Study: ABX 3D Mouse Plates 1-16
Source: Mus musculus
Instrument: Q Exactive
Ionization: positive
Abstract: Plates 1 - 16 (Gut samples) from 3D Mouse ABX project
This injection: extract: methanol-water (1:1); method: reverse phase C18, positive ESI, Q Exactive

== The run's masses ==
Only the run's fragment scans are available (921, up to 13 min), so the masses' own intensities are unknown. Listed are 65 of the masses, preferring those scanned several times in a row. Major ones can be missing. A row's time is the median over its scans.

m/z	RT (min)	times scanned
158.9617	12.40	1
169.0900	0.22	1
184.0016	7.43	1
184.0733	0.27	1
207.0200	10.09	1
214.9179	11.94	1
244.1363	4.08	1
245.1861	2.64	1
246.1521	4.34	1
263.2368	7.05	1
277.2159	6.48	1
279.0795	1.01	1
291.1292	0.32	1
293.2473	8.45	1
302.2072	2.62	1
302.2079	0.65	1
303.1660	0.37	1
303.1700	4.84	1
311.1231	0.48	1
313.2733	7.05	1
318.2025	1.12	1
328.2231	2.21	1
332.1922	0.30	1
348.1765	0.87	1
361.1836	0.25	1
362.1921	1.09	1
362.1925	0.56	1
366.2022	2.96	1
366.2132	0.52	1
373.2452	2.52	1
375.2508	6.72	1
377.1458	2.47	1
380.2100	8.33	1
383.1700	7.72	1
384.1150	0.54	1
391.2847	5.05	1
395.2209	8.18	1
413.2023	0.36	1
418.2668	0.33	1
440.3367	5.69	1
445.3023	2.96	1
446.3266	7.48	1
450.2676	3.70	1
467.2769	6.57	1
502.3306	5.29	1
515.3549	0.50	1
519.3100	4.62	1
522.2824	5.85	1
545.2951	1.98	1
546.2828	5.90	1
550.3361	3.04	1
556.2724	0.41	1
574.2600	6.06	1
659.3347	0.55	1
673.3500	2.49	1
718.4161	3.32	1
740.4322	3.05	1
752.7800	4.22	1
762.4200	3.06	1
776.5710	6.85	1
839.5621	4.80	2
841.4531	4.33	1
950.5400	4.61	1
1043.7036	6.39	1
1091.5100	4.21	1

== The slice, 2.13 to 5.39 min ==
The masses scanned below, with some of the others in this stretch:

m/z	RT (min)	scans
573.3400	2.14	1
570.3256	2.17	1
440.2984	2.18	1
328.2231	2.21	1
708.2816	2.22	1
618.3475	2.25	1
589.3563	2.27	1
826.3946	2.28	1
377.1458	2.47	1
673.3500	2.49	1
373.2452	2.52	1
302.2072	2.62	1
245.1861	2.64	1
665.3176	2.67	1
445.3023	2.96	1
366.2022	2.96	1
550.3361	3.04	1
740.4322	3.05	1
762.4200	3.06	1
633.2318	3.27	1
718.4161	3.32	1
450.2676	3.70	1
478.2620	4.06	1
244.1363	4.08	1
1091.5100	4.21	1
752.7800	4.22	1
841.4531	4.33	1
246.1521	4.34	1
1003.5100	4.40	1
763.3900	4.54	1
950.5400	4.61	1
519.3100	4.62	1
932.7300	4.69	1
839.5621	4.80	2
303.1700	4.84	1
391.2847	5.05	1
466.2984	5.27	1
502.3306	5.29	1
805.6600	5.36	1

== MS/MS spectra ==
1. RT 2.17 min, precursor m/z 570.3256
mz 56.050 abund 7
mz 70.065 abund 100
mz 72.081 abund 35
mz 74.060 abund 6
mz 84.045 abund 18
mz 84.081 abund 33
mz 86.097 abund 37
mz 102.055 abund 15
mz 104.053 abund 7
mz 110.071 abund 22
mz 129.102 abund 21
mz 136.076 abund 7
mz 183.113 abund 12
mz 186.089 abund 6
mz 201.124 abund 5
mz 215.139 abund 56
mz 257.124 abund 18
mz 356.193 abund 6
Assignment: Ion formula probably C25H44N7O8+. Estimated probability 0.66.
Peaks: m/z 356.193 C15H26N5O5+; m/z 215.139 C10H19N2O3+; m/z 201.124 C9H17N2O3+; m/z 183.113 C9H15N2O2+; m/z 136.076 C8H10NO+; m/z 110.071 C5H8N3+; m/z 102.055 C4H8NO2+; m/z 86.097 C5H12N+; m/z 84.081 C5H10N+; m/z 84.045 C4H6NO+; m/z 74.060 C3H8NO+; m/z 72.081 C4H10N+; m/z 70.065 C4H8N+; m/z 56.050 C3H6N+

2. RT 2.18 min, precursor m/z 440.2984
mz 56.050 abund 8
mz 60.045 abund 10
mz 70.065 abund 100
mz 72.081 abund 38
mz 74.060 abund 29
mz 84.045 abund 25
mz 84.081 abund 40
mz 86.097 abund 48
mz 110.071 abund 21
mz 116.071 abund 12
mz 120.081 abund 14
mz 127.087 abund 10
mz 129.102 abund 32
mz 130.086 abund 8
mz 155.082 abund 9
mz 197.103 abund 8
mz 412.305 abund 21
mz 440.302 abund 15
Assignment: Ion formula probably C20H38N7O4+. Another ion of the same compound would help confirm this. Estimated probability 0.70.
Peaks: m/z 440.302 C20H38N7O4+ precursor; m/z 197.103 C8H13N4O2+; m/z 155.082 C7H11N2O2+; m/z 130.086 C6H12NO2+; m/z 127.087 C6H11N2O+; m/z 120.081 C8H10N+; m/z 116.071 C5H10NO2+; m/z 110.071 C5H8N3+; m/z 86.097 C5H12N+; m/z 84.081 C5H10N+; m/z 84.045 C4H6NO+; m/z 74.060 C3H8NO+; m/z 72.081 C4H10N+; m/z 70.065 C4H8N+; m/z 60.045 C2H6NO+; m/z 56.050 C3H6N+

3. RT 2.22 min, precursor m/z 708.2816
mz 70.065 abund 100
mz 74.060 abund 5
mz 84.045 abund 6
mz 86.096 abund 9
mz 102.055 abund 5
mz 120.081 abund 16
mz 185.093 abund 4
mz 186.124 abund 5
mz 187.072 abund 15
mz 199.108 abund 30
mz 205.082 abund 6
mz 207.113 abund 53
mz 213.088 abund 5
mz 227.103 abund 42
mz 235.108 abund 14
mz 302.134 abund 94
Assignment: Small ions: 120.081 C8H10N+, 86.096 C5H12N+, 84.045 C4H6NO+, 74.060 C3H8NO+, 70.065 C4H8N+. Possible markers: 120.081 (phenylalanine immonium), 70.065 (proline immonium). Ranked ion formulas (unconfirmed): C29H46N3O17+ 0.24.

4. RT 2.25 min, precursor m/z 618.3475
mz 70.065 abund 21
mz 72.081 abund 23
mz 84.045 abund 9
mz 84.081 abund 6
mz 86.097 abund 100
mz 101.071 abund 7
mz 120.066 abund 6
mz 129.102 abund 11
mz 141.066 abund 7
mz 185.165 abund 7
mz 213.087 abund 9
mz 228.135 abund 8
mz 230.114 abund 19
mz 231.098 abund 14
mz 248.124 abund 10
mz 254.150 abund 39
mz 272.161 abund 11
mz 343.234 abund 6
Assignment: Ion formula probably C26H48N7O10+. Estimated probability 0.75.
Candidates for C26H47N7O10 [M+H]+, with the chance of each: CC(C)CC(NC(=O)C(NC(=O)CN)C(C)O)C(=O)NC(C(=O)NC(CCC(N)=O)C(=O)NC(C(=O)O)C(C)O)C(C)C (in silico) (12%); not listed (88%)
Peaks: m/z 343.234 C16H31N4O4+; m/z 272.161 C12H22N3O4+; m/z 254.150 C12H20N3O3+; m/z 248.124 C9H18N3O5+; m/z 231.098 C9H15N2O5+; m/z 230.114 C9H16N3O4+; m/z 228.135 C10H18N3O3+; m/z 213.087 C9H13N2O4+; m/z 185.165 C10H21N2O+; m/z 141.066 C6H9N2O2+; m/z 120.066 C4H10NO3+; m/z 101.071 C4H9N2O+; m/z 86.097 C5H12N+; m/z 84.081 C5H10N+; m/z 84.045 C4H6NO+; m/z 72.081 C4H10N+; m/z 70.065 C4H8N+

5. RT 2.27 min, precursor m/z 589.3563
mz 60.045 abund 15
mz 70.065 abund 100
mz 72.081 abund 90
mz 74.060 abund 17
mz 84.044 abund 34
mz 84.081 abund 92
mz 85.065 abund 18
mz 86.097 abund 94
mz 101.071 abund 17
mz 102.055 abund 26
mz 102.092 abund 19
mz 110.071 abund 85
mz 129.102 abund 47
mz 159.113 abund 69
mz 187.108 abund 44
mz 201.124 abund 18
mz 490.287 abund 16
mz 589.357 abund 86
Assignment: Small ions: 159.113 C7H15N2O2+, 110.071 C5H8N3+, 102.092 C5H12NO+, 102.055 C4H8NO2+, 101.071 C4H9N2O+, 86.097 C5H12N+, 85.065 C5H9O+, 84.081 C5H10N+, 84.044 C4H6NO+, 74.060 C3H8NO+, 72.081 C4H10N+, 70.065 C4H8N+, 60.045 C2H6NO+. Possible markers: 110.071 (histidine immonium), 86.097 (leucine or isoleucine immonium), 84.081 (lysine or pipecolate immonium). Ranked ion formulas (unconfirmed): C26H49N6O9+ 0.09.

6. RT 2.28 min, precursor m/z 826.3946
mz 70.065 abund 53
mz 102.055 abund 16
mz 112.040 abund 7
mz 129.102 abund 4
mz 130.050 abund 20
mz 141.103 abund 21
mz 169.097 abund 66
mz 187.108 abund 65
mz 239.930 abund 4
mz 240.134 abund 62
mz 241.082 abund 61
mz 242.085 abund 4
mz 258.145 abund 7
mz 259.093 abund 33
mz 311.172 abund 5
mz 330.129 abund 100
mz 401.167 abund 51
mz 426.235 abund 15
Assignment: Ion formula probably C35H56N9O14+. Estimated probability 0.84.
Peaks: m/z 241.082 C10H13N2O5+; m/z 240.134 C11H18N3O3+; m/z 187.108 C8H15N2O3+; m/z 169.097 C8H13N2O2+; m/z 141.103 C7H13N2O+; m/z 130.050 C5H8NO3+; m/z 112.040 C5H6NO2+; m/z 102.055 C4H8NO2+; m/z 70.065 C4H8N+

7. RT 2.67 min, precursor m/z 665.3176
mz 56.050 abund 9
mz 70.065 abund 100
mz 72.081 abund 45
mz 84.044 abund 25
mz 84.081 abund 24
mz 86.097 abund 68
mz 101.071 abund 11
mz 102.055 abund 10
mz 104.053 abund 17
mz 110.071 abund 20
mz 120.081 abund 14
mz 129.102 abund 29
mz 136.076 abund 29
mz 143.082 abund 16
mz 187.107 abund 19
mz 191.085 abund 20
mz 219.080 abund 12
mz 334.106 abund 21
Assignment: Small ions: 143.082 C6H11N2O2+, 136.076 C8H10NO+, 120.081 C8H10N+, 110.071 C5H8N3+, 102.055 C4H8NO2+, 101.071 C4H9N2O+, 86.097 C5H12N+, 84.081 C5H10N+, 84.044 C4H6NO+, 72.081 C4H10N+, 70.065 C4H8N+, 56.050 C3H6N+. Possible markers: 136.076 (tyrosine immonium), 110.071 (histidine immonium), 86.097 (leucine or isoleucine immonium).

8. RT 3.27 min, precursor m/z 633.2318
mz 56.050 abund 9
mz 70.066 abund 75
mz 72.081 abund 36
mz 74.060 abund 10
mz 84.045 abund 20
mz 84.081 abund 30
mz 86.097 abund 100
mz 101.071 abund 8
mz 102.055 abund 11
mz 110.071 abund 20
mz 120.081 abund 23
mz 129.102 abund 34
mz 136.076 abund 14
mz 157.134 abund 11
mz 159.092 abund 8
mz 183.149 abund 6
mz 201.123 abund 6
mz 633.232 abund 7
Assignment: Small ions: 159.092 C10H11N2+, 157.134 C8H17N2O+, 136.076 C8H10NO+, 120.081 C8H10N+, 110.071 C5H8N3+, 102.055 C4H8NO2+, 101.071 C4H9N2O+, 86.097 C5H12N+, 84.081 C5H10N+, 84.045 C4H6NO+, 74.060 C3H8NO+, 72.081 C4H10N+, 70.066 C4H8N+, 56.050 C3H6N+. Possible markers: 120.081 (phenylalanine immonium), 110.071 (histidine immonium), 86.097 (leucine or isoleucine immonium).

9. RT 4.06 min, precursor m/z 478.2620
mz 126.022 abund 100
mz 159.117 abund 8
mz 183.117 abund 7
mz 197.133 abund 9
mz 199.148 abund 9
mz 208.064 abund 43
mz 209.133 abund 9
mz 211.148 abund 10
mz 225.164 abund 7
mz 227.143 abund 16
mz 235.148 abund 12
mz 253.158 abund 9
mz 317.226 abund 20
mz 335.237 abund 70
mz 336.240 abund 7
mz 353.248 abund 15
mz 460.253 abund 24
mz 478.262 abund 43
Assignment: Level 2: C26H43NO7S | [M+H-2H2O]+ | CC(CCC(=O)NCCS(=O)(=O)O)C1CCC2C3C(O)CC4CC(=O)CCC4(C)C3CC(O)C12C.
Peaks: m/z 478.262 C26H40NO5S+ precursor; m/z 460.253 C26H38NO4S+; m/z 353.248 C24H33O2+; m/z 335.237 C24H31O+; m/z 317.226 C24H29+; m/z 235.148 C18H19+; m/z 227.143 C16H19O+; m/z 225.164 C17H21+; m/z 211.148 C16H19+; m/z 209.133 C16H17+; m/z 208.064 C7H14NO4S+ (*C(C)CCC(=O)NCCS(=O)(=O)O); m/z 199.148 C15H19+; m/z 197.133 C15H17+; m/z 183.117 C14H15+; m/z 159.117 C12H15+; m/z 126.022 C2H8NO3S+

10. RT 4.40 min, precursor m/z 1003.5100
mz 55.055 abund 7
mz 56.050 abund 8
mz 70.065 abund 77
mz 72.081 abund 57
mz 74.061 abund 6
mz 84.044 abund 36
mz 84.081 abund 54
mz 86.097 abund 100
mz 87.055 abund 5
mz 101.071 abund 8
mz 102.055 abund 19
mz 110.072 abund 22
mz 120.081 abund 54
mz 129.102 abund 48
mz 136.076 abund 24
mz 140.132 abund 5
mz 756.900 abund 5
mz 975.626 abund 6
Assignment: Small ions: 136.076 C8H10NO+, 120.081 C8H10N+, 110.072 C5H8N3+, 102.055 C4H8NO2+, 101.071 C4H9N2O+, 86.097 C5H12N+, 84.081 C5H10N+, 84.044 C4H6NO+, 74.061 C3H8NO+, 72.081 C4H10N+, 70.065 C4H8N+, 56.050 C3H6N+, 55.055 C4H7+. Possible markers: 136.076 (tyrosine immonium), 120.081 (phenylalanine immonium), 110.072 (histidine immonium).

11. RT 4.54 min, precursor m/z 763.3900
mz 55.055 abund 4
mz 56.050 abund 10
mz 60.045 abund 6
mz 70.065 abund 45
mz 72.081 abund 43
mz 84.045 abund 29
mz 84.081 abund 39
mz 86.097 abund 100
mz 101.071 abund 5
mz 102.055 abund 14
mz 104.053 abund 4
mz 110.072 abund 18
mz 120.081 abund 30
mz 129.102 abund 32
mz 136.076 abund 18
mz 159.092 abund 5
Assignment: Small ions: 136.076 C8H10NO+, 120.081 C8H10N+, 110.072 C5H8N3+, 102.055 C4H8NO2+, 86.097 C5H12N+, 84.081 C5H10N+, 84.045 C4H6NO+, 72.081 C4H10N+, 70.065 C4H8N+, 60.045 C2H6NO+, 56.050 C3H6N+. Possible markers: 136.076 (tyrosine immonium), 120.081 (phenylalanine immonium), 110.072 (histidine immonium).

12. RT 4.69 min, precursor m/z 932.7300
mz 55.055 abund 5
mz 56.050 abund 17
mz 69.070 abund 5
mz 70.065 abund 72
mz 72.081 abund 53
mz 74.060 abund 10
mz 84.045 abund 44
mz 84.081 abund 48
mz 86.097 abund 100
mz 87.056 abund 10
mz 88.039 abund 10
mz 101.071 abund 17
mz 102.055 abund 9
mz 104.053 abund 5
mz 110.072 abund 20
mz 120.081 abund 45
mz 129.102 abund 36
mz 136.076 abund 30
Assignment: Small ions: 136.076 C8H10NO+, 120.081 C8H10N+, 110.072 C5H8N3+, 102.055 C4H8NO2+, 101.071 C4H9N2O+, 88.039 C3H6NO2+, 87.056 C3H7N2O+, 86.097 C5H12N+, 84.081 C5H10N+, 84.045 C4H6NO+, 74.060 C3H8NO+, 72.081 C4H10N+, 70.065 C4H8N+, 69.070 C5H9+, 56.050 C3H6N+. Possible markers: 136.076 (tyrosine immonium), 120.081 (phenylalanine immonium), 110.072 (histidine immonium).

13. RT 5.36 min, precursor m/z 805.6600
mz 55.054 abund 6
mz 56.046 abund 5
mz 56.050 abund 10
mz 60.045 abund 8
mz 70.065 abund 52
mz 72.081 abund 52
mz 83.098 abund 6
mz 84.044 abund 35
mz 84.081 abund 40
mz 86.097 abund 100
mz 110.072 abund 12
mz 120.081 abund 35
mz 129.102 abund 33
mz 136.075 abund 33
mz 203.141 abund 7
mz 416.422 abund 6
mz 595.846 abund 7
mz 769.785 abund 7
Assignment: Small ions: 120.081 C8H10N+, 110.072 C5H8N3+, 86.097 C5H12N+, 84.081 C5H10N+, 84.044 C4H6NO+, 72.081 C4H10N+, 70.065 C4H8N+, 60.045 C2H6NO+, 56.050 C3H6N+, 55.054 C4H7+. Possible markers: 120.081 (phenylalanine immonium), 86.097 (leucine or isoleucine immonium), 84.081 (lysine or pipecolate immonium).

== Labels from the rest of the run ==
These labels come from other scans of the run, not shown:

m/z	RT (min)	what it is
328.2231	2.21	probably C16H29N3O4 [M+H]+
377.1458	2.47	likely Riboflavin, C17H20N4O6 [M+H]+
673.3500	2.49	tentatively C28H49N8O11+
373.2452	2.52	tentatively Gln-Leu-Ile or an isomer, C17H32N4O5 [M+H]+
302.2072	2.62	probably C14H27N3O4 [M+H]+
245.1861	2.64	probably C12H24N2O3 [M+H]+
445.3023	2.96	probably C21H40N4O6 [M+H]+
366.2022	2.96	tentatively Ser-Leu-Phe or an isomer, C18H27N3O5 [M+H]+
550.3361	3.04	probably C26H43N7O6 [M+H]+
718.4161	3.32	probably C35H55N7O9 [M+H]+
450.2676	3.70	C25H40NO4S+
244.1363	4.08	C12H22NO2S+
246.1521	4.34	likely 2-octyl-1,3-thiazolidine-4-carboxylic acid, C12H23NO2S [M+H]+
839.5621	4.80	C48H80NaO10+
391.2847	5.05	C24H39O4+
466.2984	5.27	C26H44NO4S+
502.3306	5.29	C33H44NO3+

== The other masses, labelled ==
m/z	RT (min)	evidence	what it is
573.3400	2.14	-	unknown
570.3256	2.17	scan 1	tentatively C25H44N7O8+
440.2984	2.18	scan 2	tentatively C20H38N7O4+
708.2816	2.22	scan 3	unknown
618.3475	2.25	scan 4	tentatively C26H48N7O10+
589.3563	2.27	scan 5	unknown
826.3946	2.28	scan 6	tentatively C35H56N9O14+
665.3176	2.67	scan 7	unknown
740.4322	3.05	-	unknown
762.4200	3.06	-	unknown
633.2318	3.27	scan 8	unknown
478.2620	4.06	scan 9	putatively CC(CCC(=O)NCCS(=O)(=O)O)C1CCC2C3C(O)CC4CC(=O)CCC4(C)C3CC(O)C12C, C26H43NO7S [M+H-2H2O]+
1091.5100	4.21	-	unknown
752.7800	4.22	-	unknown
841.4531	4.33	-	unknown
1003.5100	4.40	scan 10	unknown
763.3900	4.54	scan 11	unknown
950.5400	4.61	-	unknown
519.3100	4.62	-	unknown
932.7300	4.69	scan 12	unknown
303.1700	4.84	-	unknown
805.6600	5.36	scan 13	unknown